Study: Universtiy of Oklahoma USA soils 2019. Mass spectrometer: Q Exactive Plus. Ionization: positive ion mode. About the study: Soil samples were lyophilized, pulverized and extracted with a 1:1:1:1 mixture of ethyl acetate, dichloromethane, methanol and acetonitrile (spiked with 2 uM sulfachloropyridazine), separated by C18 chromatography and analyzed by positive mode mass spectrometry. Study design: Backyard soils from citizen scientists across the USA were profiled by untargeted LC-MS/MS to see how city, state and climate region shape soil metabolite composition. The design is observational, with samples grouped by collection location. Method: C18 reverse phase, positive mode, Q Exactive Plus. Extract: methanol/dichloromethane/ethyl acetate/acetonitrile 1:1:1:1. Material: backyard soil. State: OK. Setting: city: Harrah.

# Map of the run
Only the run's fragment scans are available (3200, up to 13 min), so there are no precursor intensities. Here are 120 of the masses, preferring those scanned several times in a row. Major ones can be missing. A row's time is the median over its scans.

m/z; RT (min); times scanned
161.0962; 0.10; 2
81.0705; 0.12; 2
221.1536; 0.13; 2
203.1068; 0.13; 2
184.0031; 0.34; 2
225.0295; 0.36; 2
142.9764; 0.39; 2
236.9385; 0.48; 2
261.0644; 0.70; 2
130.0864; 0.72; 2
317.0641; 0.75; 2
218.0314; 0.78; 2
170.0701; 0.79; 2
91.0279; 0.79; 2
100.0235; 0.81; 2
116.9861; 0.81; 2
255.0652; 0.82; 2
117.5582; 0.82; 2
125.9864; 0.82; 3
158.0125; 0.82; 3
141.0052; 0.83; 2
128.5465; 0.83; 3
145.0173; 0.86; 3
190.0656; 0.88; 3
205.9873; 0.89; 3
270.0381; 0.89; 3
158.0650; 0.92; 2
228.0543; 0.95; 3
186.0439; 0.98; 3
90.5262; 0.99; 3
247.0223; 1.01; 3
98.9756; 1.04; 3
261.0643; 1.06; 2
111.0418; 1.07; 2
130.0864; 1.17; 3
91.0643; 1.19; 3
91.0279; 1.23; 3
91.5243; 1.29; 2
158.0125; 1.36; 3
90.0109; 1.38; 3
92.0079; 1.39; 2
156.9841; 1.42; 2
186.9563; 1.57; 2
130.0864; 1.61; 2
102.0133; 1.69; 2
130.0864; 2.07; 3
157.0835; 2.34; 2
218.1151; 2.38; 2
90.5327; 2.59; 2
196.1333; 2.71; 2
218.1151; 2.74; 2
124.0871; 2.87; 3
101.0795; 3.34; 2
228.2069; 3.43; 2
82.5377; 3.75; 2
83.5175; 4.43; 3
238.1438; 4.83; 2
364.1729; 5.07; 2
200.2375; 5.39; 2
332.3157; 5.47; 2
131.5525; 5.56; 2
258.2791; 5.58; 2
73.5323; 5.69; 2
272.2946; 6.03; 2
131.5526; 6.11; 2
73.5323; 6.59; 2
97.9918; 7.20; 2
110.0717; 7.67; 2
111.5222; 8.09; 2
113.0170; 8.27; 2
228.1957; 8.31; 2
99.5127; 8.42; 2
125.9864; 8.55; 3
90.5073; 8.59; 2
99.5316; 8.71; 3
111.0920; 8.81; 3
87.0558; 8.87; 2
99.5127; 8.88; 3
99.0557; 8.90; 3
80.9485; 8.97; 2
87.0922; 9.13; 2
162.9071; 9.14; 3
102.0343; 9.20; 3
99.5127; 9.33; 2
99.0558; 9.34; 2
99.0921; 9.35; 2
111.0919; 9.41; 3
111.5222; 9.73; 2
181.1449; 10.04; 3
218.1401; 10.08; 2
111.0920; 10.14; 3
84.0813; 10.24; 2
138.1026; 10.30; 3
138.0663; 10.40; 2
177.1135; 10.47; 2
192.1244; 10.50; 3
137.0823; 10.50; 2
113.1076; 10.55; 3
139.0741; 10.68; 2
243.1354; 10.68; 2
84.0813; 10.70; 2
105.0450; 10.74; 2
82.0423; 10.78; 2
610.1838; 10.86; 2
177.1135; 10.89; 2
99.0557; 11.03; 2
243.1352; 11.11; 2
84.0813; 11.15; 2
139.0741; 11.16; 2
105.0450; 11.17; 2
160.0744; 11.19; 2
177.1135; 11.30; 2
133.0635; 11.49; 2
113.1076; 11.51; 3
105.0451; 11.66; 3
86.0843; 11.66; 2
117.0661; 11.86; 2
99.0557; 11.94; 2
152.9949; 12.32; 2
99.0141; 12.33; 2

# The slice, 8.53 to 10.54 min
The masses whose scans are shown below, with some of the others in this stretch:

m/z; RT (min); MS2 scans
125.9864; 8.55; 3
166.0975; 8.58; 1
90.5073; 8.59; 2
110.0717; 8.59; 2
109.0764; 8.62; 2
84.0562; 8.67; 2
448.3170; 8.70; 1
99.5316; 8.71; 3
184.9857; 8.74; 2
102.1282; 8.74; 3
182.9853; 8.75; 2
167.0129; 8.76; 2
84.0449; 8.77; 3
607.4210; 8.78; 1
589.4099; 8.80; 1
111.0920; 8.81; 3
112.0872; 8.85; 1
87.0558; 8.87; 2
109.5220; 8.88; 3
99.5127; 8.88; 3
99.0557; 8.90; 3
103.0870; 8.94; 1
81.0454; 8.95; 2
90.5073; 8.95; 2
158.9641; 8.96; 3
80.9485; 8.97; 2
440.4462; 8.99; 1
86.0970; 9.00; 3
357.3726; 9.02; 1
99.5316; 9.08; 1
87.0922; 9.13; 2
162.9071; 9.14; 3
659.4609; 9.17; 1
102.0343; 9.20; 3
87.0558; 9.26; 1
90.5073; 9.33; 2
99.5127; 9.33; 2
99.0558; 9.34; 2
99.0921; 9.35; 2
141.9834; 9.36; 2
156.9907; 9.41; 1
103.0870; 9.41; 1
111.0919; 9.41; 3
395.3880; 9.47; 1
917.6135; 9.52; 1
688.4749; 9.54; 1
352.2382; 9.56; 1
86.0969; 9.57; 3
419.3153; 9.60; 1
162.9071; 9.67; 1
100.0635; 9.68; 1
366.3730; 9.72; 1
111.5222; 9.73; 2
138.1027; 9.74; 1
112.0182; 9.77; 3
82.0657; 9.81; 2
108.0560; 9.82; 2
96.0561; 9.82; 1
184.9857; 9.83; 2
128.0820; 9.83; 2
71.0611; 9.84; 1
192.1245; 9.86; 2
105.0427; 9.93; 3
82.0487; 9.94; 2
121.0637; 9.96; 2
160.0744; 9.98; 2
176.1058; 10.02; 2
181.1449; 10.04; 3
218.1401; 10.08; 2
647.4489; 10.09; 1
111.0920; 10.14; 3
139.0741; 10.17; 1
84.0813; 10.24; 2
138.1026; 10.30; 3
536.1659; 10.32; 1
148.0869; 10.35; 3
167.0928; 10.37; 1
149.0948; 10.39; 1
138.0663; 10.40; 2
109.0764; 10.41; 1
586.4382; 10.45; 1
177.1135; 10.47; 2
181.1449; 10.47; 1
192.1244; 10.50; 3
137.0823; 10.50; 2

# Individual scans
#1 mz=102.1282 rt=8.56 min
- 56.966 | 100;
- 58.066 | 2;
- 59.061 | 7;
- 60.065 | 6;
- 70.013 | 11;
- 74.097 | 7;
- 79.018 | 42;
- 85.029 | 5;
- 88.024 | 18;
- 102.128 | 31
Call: Best ion formula, uncertain: C6H16N+. A better scan would help confirm this. Some main peaks are unassigned, so the spectrum may be mixed.

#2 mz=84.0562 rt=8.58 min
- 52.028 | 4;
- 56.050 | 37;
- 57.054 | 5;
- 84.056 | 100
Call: Ion formula C3H6N3+; adduct and structure open. A better scan would help confirm this.

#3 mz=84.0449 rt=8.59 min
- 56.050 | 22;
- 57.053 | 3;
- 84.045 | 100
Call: Best ion formula, uncertain: C4H6NO+. Confidence 0.71.
Peak formulas, by exact mass: 56.050 C3H6N+ (loss of CO); 84.045 precursor

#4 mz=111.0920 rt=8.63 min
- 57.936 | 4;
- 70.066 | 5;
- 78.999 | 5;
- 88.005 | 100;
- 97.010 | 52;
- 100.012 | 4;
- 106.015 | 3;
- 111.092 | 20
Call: Best ion formula, uncertain: C6H11N2+. A better scan would help confirm this. Some main peaks are unassigned, so the spectrum may be mixed.

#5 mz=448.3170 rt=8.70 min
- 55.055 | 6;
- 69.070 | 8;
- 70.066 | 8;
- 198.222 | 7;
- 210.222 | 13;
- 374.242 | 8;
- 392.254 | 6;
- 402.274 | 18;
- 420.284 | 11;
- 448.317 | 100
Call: Best ion formula, uncertain: C25H42N3O4+. Confidence 0.50.
Peak formulas, by exact mass: 55.055 C4H7+; 69.070 C5H9+; 70.066 C4H8N+; 198.222 C13H28N+; 210.222 C14H28N+; 374.242 C21H32N3O3+ (loss of C4H10O); 392.254 C21H34N3O4+ (loss of C4H8); 402.274 C23H36N3O3+ (loss of C2H6O); 420.284 C23H38N3O4+ (loss of C2H4); 448.317 precursor

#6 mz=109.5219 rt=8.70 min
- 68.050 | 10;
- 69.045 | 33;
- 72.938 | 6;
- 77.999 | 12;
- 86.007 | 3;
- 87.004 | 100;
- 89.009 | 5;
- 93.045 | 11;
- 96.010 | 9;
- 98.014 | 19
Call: No confident formula. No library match.

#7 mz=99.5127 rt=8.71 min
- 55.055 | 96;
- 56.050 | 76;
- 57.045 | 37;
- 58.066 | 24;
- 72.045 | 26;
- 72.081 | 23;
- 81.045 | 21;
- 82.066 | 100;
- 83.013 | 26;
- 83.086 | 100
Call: No confident formula. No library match.

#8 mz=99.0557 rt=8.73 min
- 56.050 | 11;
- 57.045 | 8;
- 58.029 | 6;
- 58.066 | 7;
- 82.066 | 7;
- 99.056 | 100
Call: Best ion formula, uncertain: C4H7N2O+. Confidence 0.65.
Peak formulas, by exact mass: 56.050 C3H6N+ (loss of HNCO); 57.045 C2H5N2+ (loss of C2H2O); 58.029 C2H4NO+ (loss of C2H3N); 99.056 precursor

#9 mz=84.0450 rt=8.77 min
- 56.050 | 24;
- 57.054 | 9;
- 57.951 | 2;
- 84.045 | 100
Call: Ion formula C4H6NO+; adduct and structure open. A better scan would help confirm this. Confidence 0.98.
Peak formulas, by exact mass: 56.050 C3H6N+ (loss of CO); 84.045 precursor

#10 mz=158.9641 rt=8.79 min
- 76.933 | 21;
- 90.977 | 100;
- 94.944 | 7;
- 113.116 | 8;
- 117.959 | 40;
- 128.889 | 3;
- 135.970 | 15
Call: Reads as salt cluster ion. Confidence 0.80.

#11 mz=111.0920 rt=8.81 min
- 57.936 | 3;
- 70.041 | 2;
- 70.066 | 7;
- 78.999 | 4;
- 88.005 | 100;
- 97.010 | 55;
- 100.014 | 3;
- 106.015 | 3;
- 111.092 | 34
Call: Ion formula C6H11N2+; adduct and structure open. A better scan would help confirm this. Some main peaks are unassigned, so the spectrum may be mixed.

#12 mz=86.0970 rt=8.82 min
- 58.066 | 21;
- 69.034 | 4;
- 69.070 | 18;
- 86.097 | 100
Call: Ion C5H12N+, likely [M+H]+ of C5H11N; structure open. Confidence 0.90.
Possible structures for C5H11N [M+H]+ (probability): Piperidine, C1CCNCC1: 0.41; 3-methylbutan-1-imine, CC(C)CC=N: 0.10; 2-methylbutan-1-imine, CCC(C)C=N: 0.04; other: 0.45
Peak formulas, by exact mass: 58.066 C3H8N+ (loss of C2H4); 69.070 C5H9+ (loss of NH3); 86.097 precursor

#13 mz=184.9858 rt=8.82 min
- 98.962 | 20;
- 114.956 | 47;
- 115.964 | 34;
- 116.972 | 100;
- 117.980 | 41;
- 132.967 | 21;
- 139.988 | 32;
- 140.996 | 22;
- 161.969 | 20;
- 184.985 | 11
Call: Reads as inorganic or metal-containing ion. Confidence 0.80.

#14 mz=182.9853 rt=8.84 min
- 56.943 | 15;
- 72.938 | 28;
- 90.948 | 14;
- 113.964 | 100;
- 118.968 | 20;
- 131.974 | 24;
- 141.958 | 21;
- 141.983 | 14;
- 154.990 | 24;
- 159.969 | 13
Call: Reads as inorganic or metal-containing ion. Confidence 0.80.

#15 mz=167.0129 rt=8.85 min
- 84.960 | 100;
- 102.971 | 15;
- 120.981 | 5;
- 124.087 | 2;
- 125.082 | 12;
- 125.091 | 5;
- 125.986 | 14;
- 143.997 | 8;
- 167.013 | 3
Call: Reads as inorganic or metal-containing ion. Confidence 0.80.

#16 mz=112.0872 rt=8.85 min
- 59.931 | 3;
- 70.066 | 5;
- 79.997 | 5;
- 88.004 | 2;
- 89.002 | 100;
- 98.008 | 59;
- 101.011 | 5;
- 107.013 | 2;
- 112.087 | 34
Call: Ion C5H10N3+, likely [M+H]+ of C5H9N3; structure open. Some main peaks are unassigned, so the spectrum may be mixed.

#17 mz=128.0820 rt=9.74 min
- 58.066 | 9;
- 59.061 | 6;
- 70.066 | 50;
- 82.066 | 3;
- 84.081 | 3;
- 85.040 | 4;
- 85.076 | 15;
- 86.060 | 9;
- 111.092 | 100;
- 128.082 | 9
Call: Best ion formula, uncertain: C5H10N3O+. Some main peaks are unassigned, so the spectrum may be mixed.

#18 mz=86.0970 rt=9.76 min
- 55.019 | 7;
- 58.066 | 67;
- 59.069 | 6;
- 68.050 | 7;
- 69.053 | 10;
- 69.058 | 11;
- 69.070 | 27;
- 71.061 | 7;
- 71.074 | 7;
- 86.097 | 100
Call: Ion C5H12N+, likely [M+H]+ of C5H11N; structure open. Confidence 0.78.
Peak formulas, by exact mass: 58.066 C3H8N+ (loss of C2H4); 69.070 C5H9+ (loss of NH3); 86.097 precursor

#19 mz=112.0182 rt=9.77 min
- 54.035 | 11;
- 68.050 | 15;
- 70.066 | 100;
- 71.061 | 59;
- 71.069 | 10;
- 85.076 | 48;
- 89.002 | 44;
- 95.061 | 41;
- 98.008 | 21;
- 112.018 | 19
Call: No confident formula. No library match.

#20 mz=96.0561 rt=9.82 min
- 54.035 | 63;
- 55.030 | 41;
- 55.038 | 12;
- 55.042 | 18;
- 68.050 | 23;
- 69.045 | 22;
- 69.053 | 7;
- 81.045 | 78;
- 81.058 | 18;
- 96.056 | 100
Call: Best ion formula, uncertain: C4H6N3+. Confidence 0.70.
Possible structures for C4H5N3 [M+H]+ (probability): 2-aminopyrimidine, Nc1ncccn1: 0.14; other: 0.86
Peak formulas, by exact mass: 54.035 C3H4N+ (loss of CH2N2); 55.030 C2H3N2+ (loss of C2H3N); 69.045 C3H5N2+ (loss of HCN); 96.056 precursor

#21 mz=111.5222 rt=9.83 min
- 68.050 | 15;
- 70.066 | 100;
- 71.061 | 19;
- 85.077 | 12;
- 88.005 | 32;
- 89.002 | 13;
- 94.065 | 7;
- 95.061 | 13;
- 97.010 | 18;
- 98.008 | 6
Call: No confident formula. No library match.

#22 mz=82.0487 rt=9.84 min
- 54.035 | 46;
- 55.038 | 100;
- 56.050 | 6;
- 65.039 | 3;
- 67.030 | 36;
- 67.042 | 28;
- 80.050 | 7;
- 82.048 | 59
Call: Mass differences fit HCN to 55.038. No confident formula. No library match.

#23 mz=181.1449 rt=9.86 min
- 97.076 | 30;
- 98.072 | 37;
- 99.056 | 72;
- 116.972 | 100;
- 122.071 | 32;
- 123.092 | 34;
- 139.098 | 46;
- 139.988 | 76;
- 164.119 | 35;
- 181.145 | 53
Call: Best ion formula, uncertain: C9H17N4+. Confidence 0.68.
Peak formulas, by exact mass: 97.076 C5H9N2+ (loss of C4H8N2); 98.072 C4H8N3+ (loss of C5H9N); 122.071 C6H8N3+ (loss of C3H9N); 123.092 C7H11N2+ (loss of C2H6N2); 139.098 C6H11N4+ (loss of C3H6); 164.119 C9H14N3+ (loss of NH3); 181.145 precursor

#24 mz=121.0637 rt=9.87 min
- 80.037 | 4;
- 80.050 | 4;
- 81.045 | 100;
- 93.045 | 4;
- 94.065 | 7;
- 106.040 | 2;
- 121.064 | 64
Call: Small ions: 81.045 C4H5N2+. No confident formula. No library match.

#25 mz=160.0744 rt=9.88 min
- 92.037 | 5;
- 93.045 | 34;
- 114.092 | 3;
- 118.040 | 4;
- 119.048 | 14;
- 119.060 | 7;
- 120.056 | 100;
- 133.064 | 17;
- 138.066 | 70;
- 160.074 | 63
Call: Mass differences fit HCN to 133.064. Small ions: 119.060 C7H7N2+. No confident formula. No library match.

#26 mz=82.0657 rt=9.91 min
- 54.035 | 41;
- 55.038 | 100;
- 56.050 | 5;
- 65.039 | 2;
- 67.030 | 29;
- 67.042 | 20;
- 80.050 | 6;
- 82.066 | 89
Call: Ion C5H8N+, likely [M+H]+ of C5H7N; structure open.

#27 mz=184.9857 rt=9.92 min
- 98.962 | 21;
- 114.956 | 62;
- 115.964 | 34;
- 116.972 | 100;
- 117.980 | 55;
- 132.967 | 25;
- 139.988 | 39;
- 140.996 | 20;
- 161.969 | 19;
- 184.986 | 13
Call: Reads as inorganic or metal-containing ion. Confidence 0.80.

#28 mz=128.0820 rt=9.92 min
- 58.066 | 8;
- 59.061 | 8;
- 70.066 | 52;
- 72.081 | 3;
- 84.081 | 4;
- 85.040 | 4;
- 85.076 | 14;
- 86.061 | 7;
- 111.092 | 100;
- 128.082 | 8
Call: Best ion formula, uncertain: C5H10N3O+. Some main peaks are unassigned, so the spectrum may be mixed.

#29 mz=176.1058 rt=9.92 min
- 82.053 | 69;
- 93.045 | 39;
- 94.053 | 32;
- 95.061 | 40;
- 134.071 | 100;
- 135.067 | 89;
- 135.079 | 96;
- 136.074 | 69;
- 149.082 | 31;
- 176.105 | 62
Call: No confident formula. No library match.

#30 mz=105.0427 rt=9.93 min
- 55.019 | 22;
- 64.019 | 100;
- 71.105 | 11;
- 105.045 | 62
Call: Best ion formula, uncertain: C6H5N2+. Confidence 0.76.
Peak formulas, by exact mass: 64.019 C4H2N+ (loss of C2H3N); 105.045 precursor

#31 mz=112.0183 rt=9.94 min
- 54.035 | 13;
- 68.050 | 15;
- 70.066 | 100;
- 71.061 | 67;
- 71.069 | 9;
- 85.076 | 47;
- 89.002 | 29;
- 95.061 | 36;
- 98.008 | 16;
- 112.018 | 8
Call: No confident formula. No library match.

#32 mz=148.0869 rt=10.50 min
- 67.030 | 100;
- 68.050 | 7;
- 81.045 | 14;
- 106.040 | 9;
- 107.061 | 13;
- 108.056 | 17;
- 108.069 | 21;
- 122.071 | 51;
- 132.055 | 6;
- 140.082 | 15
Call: Best ion formula, uncertain: C8H10N3+. Confidence 0.61.
Peak formulas, by exact mass: 67.030 C3H3N2+ (loss of C5H7N); 68.050 C4H6N+ (loss of C4H4N2); 81.045 C4H5N2+ (loss of C4H5N); 106.040 C5H4N3+ (loss of C3H6); 107.061 C6H7N2+ (loss of C2H3N); 108.056 C5H6N3+ (loss of C3H4); 108.069 C6H8N2+•; 122.071 C6H8N3+ (loss of C2H2); 132.055 C7H6N3+ (loss of CH4)

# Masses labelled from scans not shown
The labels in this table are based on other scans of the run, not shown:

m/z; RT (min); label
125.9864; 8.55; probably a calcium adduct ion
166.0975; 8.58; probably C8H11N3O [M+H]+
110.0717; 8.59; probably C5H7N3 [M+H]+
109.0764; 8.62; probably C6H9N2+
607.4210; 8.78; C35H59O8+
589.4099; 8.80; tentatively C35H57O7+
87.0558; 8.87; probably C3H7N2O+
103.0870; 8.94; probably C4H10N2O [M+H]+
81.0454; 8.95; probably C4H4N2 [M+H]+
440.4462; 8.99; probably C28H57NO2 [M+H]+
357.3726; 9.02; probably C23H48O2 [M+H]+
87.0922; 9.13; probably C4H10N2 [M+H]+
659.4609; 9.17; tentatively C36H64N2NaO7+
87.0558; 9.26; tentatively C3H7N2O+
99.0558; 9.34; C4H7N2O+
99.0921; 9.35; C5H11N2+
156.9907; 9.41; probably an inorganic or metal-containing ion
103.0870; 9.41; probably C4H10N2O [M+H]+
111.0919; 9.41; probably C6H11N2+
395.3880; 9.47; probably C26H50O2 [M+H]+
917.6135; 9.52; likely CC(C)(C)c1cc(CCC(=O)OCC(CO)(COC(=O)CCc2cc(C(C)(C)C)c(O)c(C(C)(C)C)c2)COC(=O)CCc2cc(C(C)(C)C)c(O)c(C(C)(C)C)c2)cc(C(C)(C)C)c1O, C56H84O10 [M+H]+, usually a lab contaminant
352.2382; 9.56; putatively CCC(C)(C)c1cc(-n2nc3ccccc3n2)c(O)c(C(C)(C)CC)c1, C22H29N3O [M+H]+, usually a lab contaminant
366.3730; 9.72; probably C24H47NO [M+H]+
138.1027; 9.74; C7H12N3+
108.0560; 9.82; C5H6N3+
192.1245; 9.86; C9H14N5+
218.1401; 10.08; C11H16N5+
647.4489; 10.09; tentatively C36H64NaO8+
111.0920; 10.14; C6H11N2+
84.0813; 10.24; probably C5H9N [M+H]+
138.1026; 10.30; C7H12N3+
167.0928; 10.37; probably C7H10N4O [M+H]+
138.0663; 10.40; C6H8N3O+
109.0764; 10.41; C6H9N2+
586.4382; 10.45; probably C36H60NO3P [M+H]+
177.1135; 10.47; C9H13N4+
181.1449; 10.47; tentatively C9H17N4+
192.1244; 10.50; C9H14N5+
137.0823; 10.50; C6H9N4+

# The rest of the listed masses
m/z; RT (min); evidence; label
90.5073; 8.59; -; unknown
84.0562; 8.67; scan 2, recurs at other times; probably C3H6N3+ (perhaps background, or a peak's tail)
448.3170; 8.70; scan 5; tentatively C25H42N3O4+
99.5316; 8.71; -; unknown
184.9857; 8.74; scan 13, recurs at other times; probably an inorganic or metal-containing ion (perhaps background, or a peak's tail)
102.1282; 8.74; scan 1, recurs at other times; tentatively C6H16N+ (the spectrum may be mixed) (perhaps background, or a peak's tail)
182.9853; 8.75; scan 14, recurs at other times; probably an inorganic or metal-containing ion (perhaps background, or a peak's tail)
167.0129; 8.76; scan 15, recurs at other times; probably an inorganic or metal-containing ion (perhaps background, or a peak's tail)
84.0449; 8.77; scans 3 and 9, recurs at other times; tentatively C4H6NO+ (perhaps background, or a peak's tail)
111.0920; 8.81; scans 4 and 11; tentatively C6H11N2+ (the spectrum may be mixed)
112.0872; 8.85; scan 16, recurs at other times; probably C5H9N3 [M+H]+ (the spectrum may be mixed) (perhaps background, or a peak's tail)
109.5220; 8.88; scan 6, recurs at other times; unknown (perhaps background, or a peak's tail)
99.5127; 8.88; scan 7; unknown
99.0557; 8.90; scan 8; tentatively C4H7N2O+
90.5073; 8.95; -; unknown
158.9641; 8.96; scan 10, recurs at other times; probably a salt cluster ion (perhaps background, or a peak's tail)
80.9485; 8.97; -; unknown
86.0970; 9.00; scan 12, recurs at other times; probably C5H11N [M+H]+ (perhaps background, or a peak's tail)
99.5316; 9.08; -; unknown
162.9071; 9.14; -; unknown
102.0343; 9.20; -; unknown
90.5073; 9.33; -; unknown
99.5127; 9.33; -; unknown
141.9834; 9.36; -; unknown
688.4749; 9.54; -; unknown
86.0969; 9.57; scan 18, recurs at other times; probably C5H11N [M+H]+ (perhaps background, or a peak's tail)
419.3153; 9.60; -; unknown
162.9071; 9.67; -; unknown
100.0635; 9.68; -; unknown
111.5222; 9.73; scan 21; unknown
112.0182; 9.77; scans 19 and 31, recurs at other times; unknown (perhaps background, or a peak's tail)
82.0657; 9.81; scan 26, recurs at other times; probably C5H7N [M+H]+ (perhaps background, or a peak's tail)
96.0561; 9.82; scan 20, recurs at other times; tentatively C4H6N3+ (perhaps background, or a peak's tail)
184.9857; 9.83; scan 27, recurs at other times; probably an inorganic or metal-containing ion (perhaps background, or a peak's tail)
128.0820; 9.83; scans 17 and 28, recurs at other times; tentatively C5H10N3O+ (the spectrum may be mixed) (perhaps background, or a peak's tail)
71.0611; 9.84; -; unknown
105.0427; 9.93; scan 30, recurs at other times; tentatively C6H5N2+ (perhaps background, or a peak's tail)
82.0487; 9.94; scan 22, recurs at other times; unknown (perhaps background, or a peak's tail)
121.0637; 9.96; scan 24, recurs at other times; unknown (perhaps background, or a peak's tail)
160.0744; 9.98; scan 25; unknown
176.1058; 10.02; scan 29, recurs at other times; unknown (perhaps background, or a peak's tail)
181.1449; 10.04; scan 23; tentatively C9H17N4+
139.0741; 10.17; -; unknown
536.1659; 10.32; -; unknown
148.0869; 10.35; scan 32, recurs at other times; tentatively C8H10N3+ (perhaps background, or a peak's tail)
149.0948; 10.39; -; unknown